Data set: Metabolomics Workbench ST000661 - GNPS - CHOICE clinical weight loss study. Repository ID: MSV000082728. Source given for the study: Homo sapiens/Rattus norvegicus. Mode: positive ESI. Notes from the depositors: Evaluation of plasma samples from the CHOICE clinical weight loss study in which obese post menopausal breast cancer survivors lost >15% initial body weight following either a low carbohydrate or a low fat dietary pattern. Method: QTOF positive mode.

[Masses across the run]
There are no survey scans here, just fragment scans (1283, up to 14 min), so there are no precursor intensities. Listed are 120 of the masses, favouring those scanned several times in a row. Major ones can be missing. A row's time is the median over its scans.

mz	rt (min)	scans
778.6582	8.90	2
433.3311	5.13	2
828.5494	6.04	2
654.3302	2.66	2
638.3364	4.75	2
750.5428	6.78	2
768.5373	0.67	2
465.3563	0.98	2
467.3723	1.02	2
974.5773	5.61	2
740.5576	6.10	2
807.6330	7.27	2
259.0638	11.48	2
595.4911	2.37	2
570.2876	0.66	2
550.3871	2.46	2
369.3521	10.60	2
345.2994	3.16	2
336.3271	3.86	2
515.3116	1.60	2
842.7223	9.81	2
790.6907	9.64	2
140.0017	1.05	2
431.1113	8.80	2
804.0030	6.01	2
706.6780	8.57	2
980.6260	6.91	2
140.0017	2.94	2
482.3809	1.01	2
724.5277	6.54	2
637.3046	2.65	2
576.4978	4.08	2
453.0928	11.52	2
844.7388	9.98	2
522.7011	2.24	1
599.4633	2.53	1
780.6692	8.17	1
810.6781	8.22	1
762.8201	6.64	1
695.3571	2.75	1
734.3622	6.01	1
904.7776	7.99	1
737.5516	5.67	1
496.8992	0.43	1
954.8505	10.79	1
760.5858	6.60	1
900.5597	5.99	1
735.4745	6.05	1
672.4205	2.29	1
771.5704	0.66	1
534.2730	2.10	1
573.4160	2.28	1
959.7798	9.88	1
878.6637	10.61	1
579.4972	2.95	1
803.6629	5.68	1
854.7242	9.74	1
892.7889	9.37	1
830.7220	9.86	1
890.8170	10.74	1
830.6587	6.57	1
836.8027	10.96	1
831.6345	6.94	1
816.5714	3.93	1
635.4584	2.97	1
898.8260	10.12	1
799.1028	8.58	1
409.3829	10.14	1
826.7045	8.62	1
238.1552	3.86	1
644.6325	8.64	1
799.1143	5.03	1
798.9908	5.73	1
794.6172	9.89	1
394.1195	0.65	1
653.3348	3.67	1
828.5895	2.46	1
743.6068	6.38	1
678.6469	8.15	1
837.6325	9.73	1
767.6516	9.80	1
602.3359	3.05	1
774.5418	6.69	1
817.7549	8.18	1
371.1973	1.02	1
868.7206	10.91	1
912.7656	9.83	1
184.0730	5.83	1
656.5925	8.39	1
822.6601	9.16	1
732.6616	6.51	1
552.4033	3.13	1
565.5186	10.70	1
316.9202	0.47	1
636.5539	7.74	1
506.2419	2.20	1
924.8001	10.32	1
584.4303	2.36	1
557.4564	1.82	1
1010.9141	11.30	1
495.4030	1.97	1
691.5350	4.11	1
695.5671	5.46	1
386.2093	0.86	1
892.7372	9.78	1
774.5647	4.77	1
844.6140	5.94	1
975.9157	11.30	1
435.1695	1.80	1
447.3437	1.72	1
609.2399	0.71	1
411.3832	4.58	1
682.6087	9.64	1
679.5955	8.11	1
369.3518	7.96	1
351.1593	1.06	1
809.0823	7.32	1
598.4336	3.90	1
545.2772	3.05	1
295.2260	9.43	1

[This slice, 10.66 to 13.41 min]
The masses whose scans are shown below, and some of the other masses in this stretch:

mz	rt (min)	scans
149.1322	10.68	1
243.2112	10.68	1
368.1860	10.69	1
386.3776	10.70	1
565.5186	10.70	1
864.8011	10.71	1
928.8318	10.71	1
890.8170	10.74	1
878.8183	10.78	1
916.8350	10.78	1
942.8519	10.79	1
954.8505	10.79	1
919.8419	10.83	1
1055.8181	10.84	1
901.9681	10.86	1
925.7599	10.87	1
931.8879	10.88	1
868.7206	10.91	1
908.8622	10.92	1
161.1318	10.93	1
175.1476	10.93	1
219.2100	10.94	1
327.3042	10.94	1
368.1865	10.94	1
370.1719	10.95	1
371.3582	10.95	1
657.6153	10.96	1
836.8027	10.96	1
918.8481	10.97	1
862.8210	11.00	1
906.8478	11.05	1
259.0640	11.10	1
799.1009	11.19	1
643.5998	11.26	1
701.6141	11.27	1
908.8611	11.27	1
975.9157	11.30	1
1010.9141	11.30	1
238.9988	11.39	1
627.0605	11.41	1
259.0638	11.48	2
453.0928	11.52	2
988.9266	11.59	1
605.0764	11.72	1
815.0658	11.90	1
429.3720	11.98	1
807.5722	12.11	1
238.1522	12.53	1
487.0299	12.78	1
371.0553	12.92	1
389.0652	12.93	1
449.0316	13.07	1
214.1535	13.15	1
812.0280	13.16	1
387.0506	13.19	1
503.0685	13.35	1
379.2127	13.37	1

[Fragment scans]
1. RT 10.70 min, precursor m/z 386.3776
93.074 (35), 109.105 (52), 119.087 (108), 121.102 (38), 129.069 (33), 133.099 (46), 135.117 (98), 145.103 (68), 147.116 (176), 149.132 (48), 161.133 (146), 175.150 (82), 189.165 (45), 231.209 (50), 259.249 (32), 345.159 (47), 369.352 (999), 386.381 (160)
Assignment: The ion is C27H48N+. Estimated probability 1.00. Likely class: Steroids and steroid derivatives.
Peak assignments:
135.117: C10H15+
147.116: C11H15+
149.132: C11H17+
161.133: C12H17+
189.165: C14H21+
369.352: C27H45+
386.381: C27H48N+ precursor

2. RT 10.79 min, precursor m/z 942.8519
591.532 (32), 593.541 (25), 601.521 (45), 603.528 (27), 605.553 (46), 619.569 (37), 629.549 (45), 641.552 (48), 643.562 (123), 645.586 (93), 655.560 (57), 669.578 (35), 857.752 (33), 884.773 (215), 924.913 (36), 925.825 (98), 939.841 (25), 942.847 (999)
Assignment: The ion is C60H112NO6+. Estimated probability 0.98. Likely class: Glycerolipids.
Peak assignments:
591.532: C38H71O4+
601.521: C39H69O4+
605.553: C39H73O4+
619.569: C40H75O4+
629.549: C41H73O4+
641.552: C42H73O4+
645.586: C42H77O4+
857.752: C54H99NO6+•
884.773: C56H102NO6+
925.825: C60H109O6+
942.847: C60H112NO6+ precursor

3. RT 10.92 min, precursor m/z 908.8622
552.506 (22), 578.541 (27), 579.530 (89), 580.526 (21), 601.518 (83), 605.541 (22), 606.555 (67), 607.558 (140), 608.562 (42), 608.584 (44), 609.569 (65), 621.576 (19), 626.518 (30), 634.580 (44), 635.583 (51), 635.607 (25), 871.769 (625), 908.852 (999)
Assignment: The ion is C57H114NO6+.

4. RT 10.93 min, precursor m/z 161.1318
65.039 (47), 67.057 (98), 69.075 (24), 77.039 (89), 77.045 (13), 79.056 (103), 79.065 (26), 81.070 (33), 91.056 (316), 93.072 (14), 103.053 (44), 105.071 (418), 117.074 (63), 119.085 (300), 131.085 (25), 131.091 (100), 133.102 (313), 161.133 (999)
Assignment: The ion is C12H17+. Estimated probability 1.00.
Peak assignments:
65.039: C5H5+
77.039: C6H5+
81.070: C6H9+
103.053: C8H7+
105.071: C8H9+
119.085: C9H11+
131.085: C10H11+
133.102: C10H13+
161.133: C12H17+ precursor

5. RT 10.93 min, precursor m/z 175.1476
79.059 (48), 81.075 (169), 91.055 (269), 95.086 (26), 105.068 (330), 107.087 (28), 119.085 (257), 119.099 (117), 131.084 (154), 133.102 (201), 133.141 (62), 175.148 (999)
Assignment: The ion is C13H19+. This scan alone may not settle the call.

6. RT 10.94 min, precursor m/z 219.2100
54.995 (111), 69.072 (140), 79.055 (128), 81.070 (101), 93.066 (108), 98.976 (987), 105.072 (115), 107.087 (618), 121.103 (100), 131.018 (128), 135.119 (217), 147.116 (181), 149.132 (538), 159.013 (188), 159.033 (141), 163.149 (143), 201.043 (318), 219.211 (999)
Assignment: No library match. No confident formula. Losses from the precursor: C4H8 to 163.149. Small ions: 163.149 C12H19+, 149.132 C11H17+, 147.116 C11H15+, 81.070 C6H9+, 79.055 C6H7+.

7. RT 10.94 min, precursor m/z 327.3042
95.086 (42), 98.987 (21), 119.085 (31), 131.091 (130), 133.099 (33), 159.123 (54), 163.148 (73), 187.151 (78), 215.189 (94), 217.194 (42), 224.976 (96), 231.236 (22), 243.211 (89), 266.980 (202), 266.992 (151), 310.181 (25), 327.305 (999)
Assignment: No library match. No confident formula. Small ions: 163.148 C12H19+, 119.085 C9H11+, 95.086 C7H11+.

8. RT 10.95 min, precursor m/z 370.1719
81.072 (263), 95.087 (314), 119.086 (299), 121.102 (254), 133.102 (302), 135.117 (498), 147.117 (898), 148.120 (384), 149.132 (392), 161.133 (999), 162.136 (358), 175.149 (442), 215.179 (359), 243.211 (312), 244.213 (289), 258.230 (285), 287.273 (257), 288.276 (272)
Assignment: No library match. No confident formula. Small ions: 161.133 C12H17+, 149.132 C11H17+, 147.117 C11H15+, 135.117 C10H15+, 133.102 C10H13+, 121.102 C9H13+, 119.086 C9H11+.

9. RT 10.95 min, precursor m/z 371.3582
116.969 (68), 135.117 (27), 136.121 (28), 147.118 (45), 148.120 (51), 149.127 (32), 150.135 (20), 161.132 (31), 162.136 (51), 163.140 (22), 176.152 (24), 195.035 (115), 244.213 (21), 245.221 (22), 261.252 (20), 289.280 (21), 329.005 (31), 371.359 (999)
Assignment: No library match. No confident formula. Small ions: 161.132 C12H17+, 147.118 C11H15+, 135.117 C10H15+.

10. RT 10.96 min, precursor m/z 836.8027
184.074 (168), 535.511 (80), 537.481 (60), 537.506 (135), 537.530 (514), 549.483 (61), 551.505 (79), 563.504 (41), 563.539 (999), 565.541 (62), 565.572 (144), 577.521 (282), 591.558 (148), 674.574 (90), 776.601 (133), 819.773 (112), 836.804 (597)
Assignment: Ion formula probably C53H106NO5+. This scan alone may not settle the call.

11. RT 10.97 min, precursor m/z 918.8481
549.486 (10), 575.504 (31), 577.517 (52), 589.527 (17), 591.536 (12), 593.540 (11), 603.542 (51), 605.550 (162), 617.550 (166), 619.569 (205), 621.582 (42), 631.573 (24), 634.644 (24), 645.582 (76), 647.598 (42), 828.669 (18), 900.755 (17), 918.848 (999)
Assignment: The ion is C58H112NO6+. Estimated probability 1.00. Likely class: Glycerolipids.
Peak assignments:
549.486: C35H65O4+
575.504: C37H67O4+
577.517: C37H69O4+
591.536: C38H71O4+
605.550: C39H73O4+
617.550: C40H73O4+
619.569: C40H75O4+
621.582: C40H77O4+
645.582: C42H77O4+
647.598: C42H79O4+
918.848: C58H112NO6+ precursor

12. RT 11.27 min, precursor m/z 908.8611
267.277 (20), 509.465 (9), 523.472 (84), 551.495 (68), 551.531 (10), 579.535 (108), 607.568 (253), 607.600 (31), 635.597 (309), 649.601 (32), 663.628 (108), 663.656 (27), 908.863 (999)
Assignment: The ion is C57H114NO6+. Estimated probability 1.00. Likely class: Glycerolipids.
Peak assignments:
523.472: C33H63O4+
579.535: C37H71O4+
607.568: C39H75O4+
607.600: C40H79O3+
635.597: C41H79O4+
663.628: C43H83O4+
908.863: C57H114NO6+ precursor

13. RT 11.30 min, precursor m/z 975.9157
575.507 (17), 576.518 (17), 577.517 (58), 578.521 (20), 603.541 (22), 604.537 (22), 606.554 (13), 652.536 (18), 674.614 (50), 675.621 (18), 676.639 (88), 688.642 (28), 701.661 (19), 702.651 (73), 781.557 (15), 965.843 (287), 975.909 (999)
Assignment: Ion formula probably C62H120NO6+. What was isolated is the M+1 isotope of that ion.

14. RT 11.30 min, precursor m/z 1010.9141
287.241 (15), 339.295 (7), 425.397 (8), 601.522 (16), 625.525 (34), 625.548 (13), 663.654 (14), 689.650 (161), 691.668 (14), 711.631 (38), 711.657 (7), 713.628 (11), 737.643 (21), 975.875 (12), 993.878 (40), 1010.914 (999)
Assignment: The ion is C65H120NO6+. Estimated probability 0.95. Likely class: Glycerolipids. This scan alone may not settle the call.
Peak assignments:
425.397: C27H53O3+
601.522: C39H69O4+
711.631: C47H83O4+
737.643: C49H85O4+
975.875: C65H115O5+
1010.914: C65H120NO6+ precursor

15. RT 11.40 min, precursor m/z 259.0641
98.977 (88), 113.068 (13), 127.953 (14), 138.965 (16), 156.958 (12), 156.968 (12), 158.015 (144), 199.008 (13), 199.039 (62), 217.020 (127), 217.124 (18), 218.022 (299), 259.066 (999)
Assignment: Reads as iron adduct ion (FeC13H17NO+). Estimated probability 0.67.

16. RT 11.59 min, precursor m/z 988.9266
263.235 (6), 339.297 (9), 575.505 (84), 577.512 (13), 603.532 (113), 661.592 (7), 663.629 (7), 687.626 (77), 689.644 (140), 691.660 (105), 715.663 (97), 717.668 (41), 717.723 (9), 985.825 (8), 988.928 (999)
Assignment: The ion is C63H122NO6+. Estimated probability 1.00. Likely class: Glycerolipids.
Peak assignments:
575.505: C37H67O4+
603.532: C39H71O4+
663.629: C43H83O4+
687.626: C45H83O4+
689.644: C45H85O4+
691.660: C45H87O4+
715.663: C47H87O4+
717.668: C46H87NO4+•
988.928: C63H122NO6+ precursor

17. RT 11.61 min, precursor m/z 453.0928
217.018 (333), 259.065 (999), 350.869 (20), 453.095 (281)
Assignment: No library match. Candidate ion formulas, none certain: C17H22N2NaO9S+, score 0.09.

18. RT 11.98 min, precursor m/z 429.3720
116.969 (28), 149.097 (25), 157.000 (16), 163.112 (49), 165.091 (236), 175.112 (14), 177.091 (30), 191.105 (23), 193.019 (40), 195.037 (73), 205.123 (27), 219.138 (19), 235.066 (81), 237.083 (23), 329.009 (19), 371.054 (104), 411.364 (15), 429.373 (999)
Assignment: Likely formula C29H48O2 ([M+H]+, ion C29H49O2+). Estimated probability 0.82. Likely class: Prenol lipids.
Structure candidates for C29H48O2 [M+H]+, most likely first:
Cc1c(C)c2c(c(C)c1O)CCC(C)(C=CCC(C)CCCC(C)CCCC(C)C)O2 (25%)
C=C(C)C(CCC(C)CCCC(C)C)CCC1(C)CCc2c(C)c(O)c(C)c(C)c2O1 (3%)
none of these (72%)
Peak assignments:
149.097: C10H13O+
163.112: C11H15O+
165.091: C10H13O2+
175.112: C12H15O+
177.091: C11H13O2+
205.123: C13H17O2+
219.138: C14H19O2+
411.364: C29H47O+
429.373: C29H49O2+ precursor

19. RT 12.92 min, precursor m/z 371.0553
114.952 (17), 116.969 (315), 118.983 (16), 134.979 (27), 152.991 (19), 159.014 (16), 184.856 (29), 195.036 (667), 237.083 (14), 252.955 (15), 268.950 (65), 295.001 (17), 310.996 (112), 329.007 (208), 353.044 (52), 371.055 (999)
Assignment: Reads as metal adduct ion. This scan alone may not settle the call. Estimated probability 0.72.

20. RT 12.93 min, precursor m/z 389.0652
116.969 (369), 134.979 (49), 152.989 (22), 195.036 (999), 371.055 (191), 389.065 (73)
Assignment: Possibly a dimer of the ion at 195.036. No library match. No confident formula. Losses from the precursor: H2O to 371.055.

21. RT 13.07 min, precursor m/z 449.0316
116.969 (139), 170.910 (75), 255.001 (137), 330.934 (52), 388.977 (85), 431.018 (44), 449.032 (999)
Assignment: Reads as inorganic or metal-containing ion. Estimated probability 0.80.

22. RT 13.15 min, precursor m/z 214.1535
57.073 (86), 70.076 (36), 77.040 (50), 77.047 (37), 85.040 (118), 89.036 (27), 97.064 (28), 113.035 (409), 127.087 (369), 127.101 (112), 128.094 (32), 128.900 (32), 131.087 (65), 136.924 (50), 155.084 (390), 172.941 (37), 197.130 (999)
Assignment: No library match. No confident formula. Small ions: 85.040 C3H5N2O+.

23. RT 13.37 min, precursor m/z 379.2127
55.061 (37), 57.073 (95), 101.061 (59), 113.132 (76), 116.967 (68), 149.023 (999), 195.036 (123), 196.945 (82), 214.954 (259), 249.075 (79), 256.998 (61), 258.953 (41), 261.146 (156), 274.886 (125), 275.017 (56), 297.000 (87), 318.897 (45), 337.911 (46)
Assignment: Ion formula probably C21H31O6+. Estimated probability 0.59. Likely class: Benzene and substituted derivatives.
Peak assignments:
101.061: C5H9O2+
113.132: C8H17+
149.023: C8H5O3+
249.075: C13H13O5+

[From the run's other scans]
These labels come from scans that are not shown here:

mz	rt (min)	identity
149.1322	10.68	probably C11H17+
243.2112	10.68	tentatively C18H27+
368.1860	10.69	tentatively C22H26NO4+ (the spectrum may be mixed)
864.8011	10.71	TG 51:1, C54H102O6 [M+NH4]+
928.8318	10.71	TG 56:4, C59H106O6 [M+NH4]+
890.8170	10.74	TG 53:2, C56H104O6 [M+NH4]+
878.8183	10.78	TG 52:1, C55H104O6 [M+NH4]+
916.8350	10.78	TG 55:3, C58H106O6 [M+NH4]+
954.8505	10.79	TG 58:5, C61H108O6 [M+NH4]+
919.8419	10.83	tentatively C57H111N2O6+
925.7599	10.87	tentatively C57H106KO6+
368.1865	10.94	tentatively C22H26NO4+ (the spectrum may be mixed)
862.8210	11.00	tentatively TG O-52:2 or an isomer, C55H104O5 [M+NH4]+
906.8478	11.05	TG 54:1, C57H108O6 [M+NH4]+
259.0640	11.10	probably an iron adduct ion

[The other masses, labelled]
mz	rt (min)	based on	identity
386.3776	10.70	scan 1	C27H48N+
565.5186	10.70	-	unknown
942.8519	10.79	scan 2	C60H112NO6+
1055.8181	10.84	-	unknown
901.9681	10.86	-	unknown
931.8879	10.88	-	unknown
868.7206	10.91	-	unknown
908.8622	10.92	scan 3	probably C57H114NO6+
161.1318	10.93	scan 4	C12H17+
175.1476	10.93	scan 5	probably C13H19+
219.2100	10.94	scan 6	unknown
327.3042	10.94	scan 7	unknown
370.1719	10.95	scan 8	unknown
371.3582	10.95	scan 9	unknown
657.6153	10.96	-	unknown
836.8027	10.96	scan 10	tentatively C53H106NO5+
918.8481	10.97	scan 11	C58H112NO6+
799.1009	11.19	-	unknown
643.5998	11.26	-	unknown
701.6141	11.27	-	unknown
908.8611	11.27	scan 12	C57H114NO6+
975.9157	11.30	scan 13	perhaps an isotope peak of C62H120NO6+
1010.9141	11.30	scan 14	probably C65H120NO6+
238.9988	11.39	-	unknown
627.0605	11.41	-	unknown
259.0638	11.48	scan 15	probably an iron adduct ion
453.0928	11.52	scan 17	unknown
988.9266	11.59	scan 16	C63H122NO6+
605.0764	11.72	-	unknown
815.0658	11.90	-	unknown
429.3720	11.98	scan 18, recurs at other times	probably C29H48O2 [M+H]+ (perhaps background, or a peak's tail)
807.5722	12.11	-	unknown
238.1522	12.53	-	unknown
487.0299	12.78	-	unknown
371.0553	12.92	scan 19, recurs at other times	probably a metal adduct ion (perhaps background, or a peak's tail)
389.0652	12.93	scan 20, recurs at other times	unknown (perhaps background, or a peak's tail)
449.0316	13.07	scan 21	probably an inorganic or metal-containing ion
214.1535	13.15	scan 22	unknown
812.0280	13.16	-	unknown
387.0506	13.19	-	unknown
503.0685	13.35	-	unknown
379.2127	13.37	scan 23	tentatively C21H31O6+